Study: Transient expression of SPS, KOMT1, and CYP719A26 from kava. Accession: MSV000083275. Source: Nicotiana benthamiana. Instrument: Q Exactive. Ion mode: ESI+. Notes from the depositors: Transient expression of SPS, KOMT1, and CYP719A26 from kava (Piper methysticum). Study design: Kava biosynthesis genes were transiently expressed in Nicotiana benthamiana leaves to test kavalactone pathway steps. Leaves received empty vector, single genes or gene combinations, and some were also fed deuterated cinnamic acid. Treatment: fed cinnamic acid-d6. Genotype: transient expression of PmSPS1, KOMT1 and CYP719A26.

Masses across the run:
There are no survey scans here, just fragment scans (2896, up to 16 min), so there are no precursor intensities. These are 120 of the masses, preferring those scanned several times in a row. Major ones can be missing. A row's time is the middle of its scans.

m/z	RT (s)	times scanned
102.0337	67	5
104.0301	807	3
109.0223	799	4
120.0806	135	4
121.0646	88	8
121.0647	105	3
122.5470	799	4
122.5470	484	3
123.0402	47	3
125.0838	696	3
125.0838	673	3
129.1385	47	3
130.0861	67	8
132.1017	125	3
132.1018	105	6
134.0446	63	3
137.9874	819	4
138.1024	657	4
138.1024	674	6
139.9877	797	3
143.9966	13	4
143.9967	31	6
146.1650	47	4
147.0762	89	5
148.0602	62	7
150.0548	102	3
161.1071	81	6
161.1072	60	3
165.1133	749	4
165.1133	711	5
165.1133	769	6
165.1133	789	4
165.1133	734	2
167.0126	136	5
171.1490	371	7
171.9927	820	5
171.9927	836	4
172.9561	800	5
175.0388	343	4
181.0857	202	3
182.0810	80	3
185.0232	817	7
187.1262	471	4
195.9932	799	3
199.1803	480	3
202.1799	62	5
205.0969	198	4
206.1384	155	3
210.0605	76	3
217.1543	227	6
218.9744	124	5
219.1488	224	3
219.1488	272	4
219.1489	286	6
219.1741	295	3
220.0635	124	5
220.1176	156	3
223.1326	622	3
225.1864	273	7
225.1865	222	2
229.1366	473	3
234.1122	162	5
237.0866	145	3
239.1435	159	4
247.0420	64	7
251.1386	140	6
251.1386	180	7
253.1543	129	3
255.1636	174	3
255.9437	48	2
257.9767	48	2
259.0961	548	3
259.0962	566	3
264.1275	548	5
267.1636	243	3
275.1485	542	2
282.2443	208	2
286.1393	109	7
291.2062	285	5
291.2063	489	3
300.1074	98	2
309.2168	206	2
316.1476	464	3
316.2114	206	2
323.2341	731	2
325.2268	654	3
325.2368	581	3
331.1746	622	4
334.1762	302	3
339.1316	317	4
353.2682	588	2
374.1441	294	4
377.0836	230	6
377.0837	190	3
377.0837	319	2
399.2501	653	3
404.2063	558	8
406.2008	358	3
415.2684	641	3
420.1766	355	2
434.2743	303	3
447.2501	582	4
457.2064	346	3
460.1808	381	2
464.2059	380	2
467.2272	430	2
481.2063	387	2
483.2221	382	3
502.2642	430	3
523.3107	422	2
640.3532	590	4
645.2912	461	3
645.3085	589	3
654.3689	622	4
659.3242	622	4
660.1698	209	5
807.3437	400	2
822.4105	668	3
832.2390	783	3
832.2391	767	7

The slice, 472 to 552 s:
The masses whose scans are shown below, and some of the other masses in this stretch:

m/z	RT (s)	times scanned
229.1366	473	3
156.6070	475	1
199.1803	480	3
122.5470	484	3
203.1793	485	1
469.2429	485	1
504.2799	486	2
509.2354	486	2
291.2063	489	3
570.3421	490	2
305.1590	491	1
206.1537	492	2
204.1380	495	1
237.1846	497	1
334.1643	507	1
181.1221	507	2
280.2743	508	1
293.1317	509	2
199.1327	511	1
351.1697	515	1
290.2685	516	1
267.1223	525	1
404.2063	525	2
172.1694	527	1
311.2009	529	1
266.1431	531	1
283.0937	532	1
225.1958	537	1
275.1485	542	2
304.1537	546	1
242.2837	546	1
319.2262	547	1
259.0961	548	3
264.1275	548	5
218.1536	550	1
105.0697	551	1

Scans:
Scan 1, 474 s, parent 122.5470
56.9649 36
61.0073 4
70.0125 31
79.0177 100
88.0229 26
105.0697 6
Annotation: No confident formula. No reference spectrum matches.

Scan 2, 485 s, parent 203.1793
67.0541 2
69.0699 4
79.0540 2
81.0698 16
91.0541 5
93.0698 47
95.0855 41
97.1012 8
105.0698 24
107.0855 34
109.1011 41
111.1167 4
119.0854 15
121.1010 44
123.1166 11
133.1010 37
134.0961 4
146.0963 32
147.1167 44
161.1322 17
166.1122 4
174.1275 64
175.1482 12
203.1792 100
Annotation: Composition C15H23+; not identified further.
Peak assignments:
  203.1792 = C15H23+ precursor
  175.1482 = C13H19+ loss of C2H4
  161.1322 = C12H17+ loss of C3H6
  147.1167 = C11H15+ loss of C4H8
  133.1010 = C10H13+ loss of C5H10
  123.1166 = C9H15+ loss of C6H8
  121.1010 = C9H13+ loss of C6H10
  119.0854 = C9H11+ loss of C6H12
  111.1167 = C8H15+ loss of C7H8
  109.1011 = C8H13+ loss of C7H10
  107.0855 = C8H11+ loss of C7H12
  105.0698 = C8H9+ loss of C7H14
  97.1012 = C7H13+
  95.0855 = C7H11+
  93.0698 = C7H9+
  91.0541 = C7H7+
  81.0698 = C6H9+
  69.0699 = C5H9+

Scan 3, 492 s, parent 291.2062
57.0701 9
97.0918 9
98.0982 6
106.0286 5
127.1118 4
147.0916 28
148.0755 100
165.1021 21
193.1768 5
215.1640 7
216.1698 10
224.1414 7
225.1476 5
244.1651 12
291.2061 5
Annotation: Ion C17H27N2O2+, likely [M+H]+ of C17H26N2O2; structure open.
Chance of each structure for C17H26N2O2 [M+H]+:
  16% CCCCCCCC(=O)NCCCC(=O)c1cccnc1 (in silico)
  84% none of these
Peak assignments:
  291.2061 = C17H27N2O2+ precursor
  165.1021 = C9H13N2O+
  148.0755 = C9H10NO+
  147.0916 = C9H11N2+
  127.1118 = C8H15O+
  106.0286 = C6H4NO+
  57.0701 = C4H9+

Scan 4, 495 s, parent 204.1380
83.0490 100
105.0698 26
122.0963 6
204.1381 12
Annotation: Composition C13H18NO+; not identified further.
Peak assignments:
  204.1381 = C13H18NO+ precursor
  122.0963 = C8H12N+ loss of C5H6O
  105.0698 = C8H9+ loss of C5H9NO
  83.0490 = C5H7O+

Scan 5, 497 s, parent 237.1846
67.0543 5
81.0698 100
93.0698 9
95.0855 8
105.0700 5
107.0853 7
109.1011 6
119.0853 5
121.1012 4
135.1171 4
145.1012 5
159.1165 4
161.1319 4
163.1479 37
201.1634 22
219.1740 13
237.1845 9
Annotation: Ion C15H25O2+, likely [M+H]+ of C15H24O2; structure open.
Peak assignments:
  237.1845 = C15H25O2+ precursor
  219.1740 = C15H23O+ loss of H2O
  201.1634 = C15H21+ loss of 2 H2O
  163.1479 = C12H19+ loss of C3H6O2
  159.1165 = C12H15+
  119.0853 = C9H11+
  109.1011 = C8H13+
  107.0853 = C8H11+
  105.0700 = C8H9+
  95.0855 = C7H11+
  93.0698 = C7H9+
  81.0698 = C6H9+
  67.0543 = C5H7+

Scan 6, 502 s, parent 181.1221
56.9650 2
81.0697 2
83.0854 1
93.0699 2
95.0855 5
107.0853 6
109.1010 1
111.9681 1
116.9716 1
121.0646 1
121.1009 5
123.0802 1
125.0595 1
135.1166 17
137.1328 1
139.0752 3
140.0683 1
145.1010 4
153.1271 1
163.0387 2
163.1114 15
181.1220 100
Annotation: Dihydroactinidiolide, C11H16O2, [M+H]+, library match (level 2). SMILES CC1(C)CCCC2(C)OC(=O)C=C12.
Peak assignments:
  181.1220 = C11H17O2+ precursor
  163.1114 = C11H15O+ loss of H2O
  153.1271 = C10H17O+ loss of CO
  145.1010 = C11H13+ loss of 2 H2O
  139.0752 = C8H11O2+ loss of C3H6
  137.1328 = C10H17+ loss of CO2
  135.1166 = C10H15+ loss of CH2O2
  125.0595 = C7H9O2+ loss of C4H8
  123.0802 = C8H11O+ loss of C3H6O
  121.1009 = C9H13+ loss of C2H4O2
  109.1010 = C8H13+ loss of C3H4O2
  107.0853 = C8H11+ loss of C3H6O2
  95.0855 = C7H11+ loss of C4H6O2
  93.0699 = C7H9+ loss of C4H8O2
  81.0697 = C6H9+

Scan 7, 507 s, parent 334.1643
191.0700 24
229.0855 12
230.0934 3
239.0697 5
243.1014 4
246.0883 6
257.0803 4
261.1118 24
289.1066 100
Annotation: Composition C18H24NO5+; not identified further.
Peak assignments:
  289.1066 = C16H17O5+ loss of C2H7N
  261.1118 = C15H17O4+ loss of C3H7NO
  257.0803 = C15H13O4+
  243.1014 = C15H15O3+ loss of C3H9NO2
  239.0697 = C15H11O3+
  229.0855 = C14H13O3+
  191.0700 = C11H11O3+

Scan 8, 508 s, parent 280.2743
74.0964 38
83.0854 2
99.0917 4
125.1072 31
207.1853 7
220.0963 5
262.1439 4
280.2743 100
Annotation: Ion C17H34N3+, likely [M+H]+ of C17H33N3; structure open.
Chance of each structure for C17H33N3 [M+H]+:
  34% 2,3-dicyclohexyl-1,1-diethylguanidine, CCN(CC)C(=NC1CCCCC1)NC1CCCCC1
  66% none of these
Peak assignments:
  280.2743 = C17H34N3+ precursor
  207.1853 = C13H23N2+ loss of C4H11N
  125.1072 = C7H13N2+
  99.0917 = C5H11N2+
  83.0854 = C6H11+
  74.0964 = C4H12N+

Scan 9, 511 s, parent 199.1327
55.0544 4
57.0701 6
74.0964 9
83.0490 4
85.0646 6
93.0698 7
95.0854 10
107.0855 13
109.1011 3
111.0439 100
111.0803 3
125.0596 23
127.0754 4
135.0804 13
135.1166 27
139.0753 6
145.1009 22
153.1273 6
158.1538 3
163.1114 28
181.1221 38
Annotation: Composition C11H19O3+; not identified further.
Peak assignments:
  181.1221 = C11H17O2+ loss of H2O
  163.1114 = C11H15O+ loss of 2 H2O
  153.1273 = C10H17O+ loss of CH2O2
  145.1009 = C11H13+ loss of 3 H2O
  139.0753 = C8H11O2+ loss of C3H8O
  135.1166 = C10H15+ loss of CH2O2 + H2O
  135.0804 = C9H11O+
  125.0596 = C7H9O2+ loss of C4H10O
  111.0439 = C6H7O2+ loss of C5H12O
  107.0855 = C8H11+ loss of C3H8O3
  95.0854 = C7H11+
  93.0698 = C7H9+
  85.0646 = C5H9O+
  57.0701 = C4H9+

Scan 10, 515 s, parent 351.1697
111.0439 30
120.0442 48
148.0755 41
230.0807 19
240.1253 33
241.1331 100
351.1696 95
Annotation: Ion C21H23N2O3+, likely [M+H]+ of C21H22N2O3; structure open.
Peak assignments:
  351.1696 = C21H23N2O3+ precursor
  241.1331 = C15H17N2O+
  240.1253 = C15H16N2O+•
  230.0807 = C13H12NO3+
  148.0755 = C9H10NO+
  120.0442 = C7H6NO+
  111.0439 = C6H7O2+

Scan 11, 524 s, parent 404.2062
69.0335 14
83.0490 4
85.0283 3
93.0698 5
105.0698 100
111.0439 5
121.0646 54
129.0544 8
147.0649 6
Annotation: Ion C22H30NO6+, likely [M+NH4]+ of C22H26O6; structure open.
Chance of each structure for C22H26O6 [M+NH4]+:
  47% Cc1ccc(C2OC3COC(c4ccc(C)cc4)OC3C(C(O)CO)O2)cc1
  9% Cc1ccc(C2OCC(C(O)C(O)C3COC(c4ccc(C)cc4)O3)O2)cc1
  4% Cc1ccccc1C1OC2COC(c3ccccc3C)OC2C(C(O)CO)O1
  3% Cc1ccc(C2OCC(C3OC(c4ccc(C)cc4)OC3C(O)CO)O2)cc1
  37% none of these
Peak assignments:
  147.0649 = C6H11O4+
  129.0544 = C6H9O3+
  121.0646 = C8H9O+
  111.0439 = C6H7O2+
  105.0698 = C8H9+
  93.0698 = C7H9+
  69.0335 = C4H5O+

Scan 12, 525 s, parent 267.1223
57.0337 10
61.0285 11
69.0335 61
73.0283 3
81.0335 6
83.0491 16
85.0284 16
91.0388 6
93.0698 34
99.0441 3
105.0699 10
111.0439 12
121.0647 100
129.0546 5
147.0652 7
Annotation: Composition C14H19O5+; not identified further.
Chance of each structure for C14H20O6 [M+H-H2O]+:
  6% Cc1ccc(C2OC(CO)C(O)C(C(O)CO)O2)cc1
  6% Cc1ccc(C2OCC(O)C(C(O)C(O)CO)O2)cc1
  88% none of these
Peak assignments:
  147.0652 = C6H11O4+
  129.0546 = C6H9O3+
  121.0647 = C8H9O+
  111.0439 = C6H7O2+
  105.0699 = C8H9+
  93.0698 = C7H9+
  91.0388 = C3H7O3+
  85.0284 = C4H5O2+
  83.0491 = C5H7O+
  81.0335 = C5H5O+
  69.0335 = C4H5O+
  61.0285 = C2H5O2+
  57.0337 = C3H5O+

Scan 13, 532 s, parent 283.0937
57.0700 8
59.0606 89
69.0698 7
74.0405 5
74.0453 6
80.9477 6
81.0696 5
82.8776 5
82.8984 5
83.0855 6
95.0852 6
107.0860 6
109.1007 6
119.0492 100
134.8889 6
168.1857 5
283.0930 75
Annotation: Small ions: 109.1007 C8H13+, 95.0852 C7H11+, 83.0855 C6H11+, 69.0698 C5H9+, 59.0606 C2H7N2+, 57.0700 C4H9+. Ranked ion formulas (unconfirmed): C13H11N6O2+, score 0.09. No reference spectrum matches.

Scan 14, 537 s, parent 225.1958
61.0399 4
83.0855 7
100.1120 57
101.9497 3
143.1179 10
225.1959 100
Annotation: C13H24N2O, seen as [M+H]+; assigned to Dicyclohexylurea, O=C(NC1CCCCC1)NC1CCCCC1.
Chance of each structure for C13H24N2O [M+H]+:
  97% Dicyclohexylurea, O=C(NC1CCCCC1)NC1CCCCC1
  3% none of these
Peak assignments:
  225.1959 = C13H25N2O+ precursor
  143.1179 = C7H15N2O+ from *NC(=O)NC1CCCCC1
  100.1120 = C6H14N+ from *NC1CCCCC1
  83.0855 = C6H11+ from *C1CCCCC1

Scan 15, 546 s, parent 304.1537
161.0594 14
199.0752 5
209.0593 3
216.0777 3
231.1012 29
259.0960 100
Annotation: Composition C17H22NO4+; not identified further.
Peak assignments:
  259.0960 = C15H15O4+ loss of C2H7N
  231.1012 = C14H15O3+ loss of C3H7NO
  199.0752 = C13H11O2+
  161.0594 = C10H9O2+

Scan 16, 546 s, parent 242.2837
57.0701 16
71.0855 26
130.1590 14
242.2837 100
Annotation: Composition C16H36N+; not identified further.
Peak assignments:
  242.2837 = C16H36N+ precursor
  130.1590 = C8H20N+
  71.0855 = C5H11+
  57.0701 = C4H9+

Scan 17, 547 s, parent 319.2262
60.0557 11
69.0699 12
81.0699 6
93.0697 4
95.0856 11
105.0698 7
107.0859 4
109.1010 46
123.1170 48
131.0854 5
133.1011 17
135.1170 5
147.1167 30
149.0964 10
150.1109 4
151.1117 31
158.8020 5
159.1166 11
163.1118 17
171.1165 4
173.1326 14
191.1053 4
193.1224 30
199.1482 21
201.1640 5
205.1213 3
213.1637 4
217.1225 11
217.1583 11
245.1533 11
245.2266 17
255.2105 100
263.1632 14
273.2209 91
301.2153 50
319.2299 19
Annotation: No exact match. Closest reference: 7-hydroxy-1,4a-dimethyl-9-oxo-7-propan-2-yl-2,3,4,4b,5,6,10,10a-octahydrophenanthrene-1-carboxylic acid, CC(C)C1(O)C=C2C(=O)CC3C(C)(C(=O)O)CCCC3(C)C2CC1 ([M+H-H2O]+ 317.2111), shifted by +2.0157 (+H2). That gives C20H31O3+. The link is tentative.
Peak assignments:
  319.2299 = C20H31O3+ precursor
  301.2153 = C20H29O2+ loss of H2O
  273.2209 = C19H29O+ loss of CH2O2
  263.1632 = C16H23O3+ loss of C4H8
  255.2105 = C19H27+ loss of CH2O2 + H2O
  245.2266 = C18H29+ loss of C2H2O3
  245.1533 = C16H21O2+ loss of C4H10O
  217.1583 = C15H21O+
  213.1637 = C16H21+
  201.1640 = C15H21+
  199.1482 = C15H19+
  173.1326 = C13H17+
  163.1118 = C11H15O+
  159.1166 = C12H15+
  151.1117 = C10H15O+
  149.0964 = C10H13O+
  147.1167 = C11H15+
  135.1170 = C10H15+
  133.1011 = C10H13+
  123.1170 = C9H15+
  109.1010 = C8H13+
  107.0859 = C8H11+
  95.0856 = C7H11+
  93.0697 = C7H9+
  81.0699 = C6H9+

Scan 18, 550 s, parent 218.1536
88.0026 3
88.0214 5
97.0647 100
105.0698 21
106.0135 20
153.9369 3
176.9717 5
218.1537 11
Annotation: Composition C14H20NO+; not identified further.
Peak assignments:
  218.1537 = C14H20NO+ precursor
  105.0698 = C8H9+
  97.0647 = C6H9O+

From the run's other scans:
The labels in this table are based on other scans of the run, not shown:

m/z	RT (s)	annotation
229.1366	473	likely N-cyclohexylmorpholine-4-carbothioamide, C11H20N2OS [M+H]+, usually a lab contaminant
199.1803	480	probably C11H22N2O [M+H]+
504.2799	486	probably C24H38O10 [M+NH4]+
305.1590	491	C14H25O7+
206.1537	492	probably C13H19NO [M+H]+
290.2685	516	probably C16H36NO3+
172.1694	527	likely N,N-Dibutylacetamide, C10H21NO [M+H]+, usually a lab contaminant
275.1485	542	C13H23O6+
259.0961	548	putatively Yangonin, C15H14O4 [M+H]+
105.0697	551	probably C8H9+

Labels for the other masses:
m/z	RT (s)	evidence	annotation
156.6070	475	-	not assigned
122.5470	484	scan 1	not assigned
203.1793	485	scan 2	C15H23+
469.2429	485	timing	probably [M+H-H2O]+ of the molecule that gives 504.2799 (C24H38O10)
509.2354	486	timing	probably [M+Na]+ of the molecule that gives 504.2799 (C24H38O10)
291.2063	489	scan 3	probably C17H26N2O2 [M+H]+
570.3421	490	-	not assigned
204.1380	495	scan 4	C13H18NO+
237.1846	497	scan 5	probably C15H24O2 [M+H]+
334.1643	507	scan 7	C18H24NO5+
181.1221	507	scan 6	putatively Dihydroactinidiolide, C11H16O2 [M+H]+
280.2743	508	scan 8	probably C17H33N3 [M+H]+
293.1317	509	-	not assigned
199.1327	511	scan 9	C11H19O3+
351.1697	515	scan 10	probably C21H22N2O3 [M+H]+
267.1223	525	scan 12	C14H19O5+
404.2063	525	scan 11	probably C22H26O6 [M+NH4]+
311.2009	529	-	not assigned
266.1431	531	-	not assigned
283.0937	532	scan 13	not assigned
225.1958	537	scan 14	Dicyclohexylurea, C13H24N2O [M+H]+, usually a lab contaminant
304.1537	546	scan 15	C17H22NO4+
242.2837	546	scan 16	C16H36N+
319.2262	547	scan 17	C20H31O3+
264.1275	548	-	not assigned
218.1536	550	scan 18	C14H20NO+

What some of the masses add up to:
- At 486 s, 3 masses probably come from one molecule, C24H38O10: 504.2799 [M+NH4]+, 509.2354 [M+Na]+ and 469.2429 [M+H-H2O]+.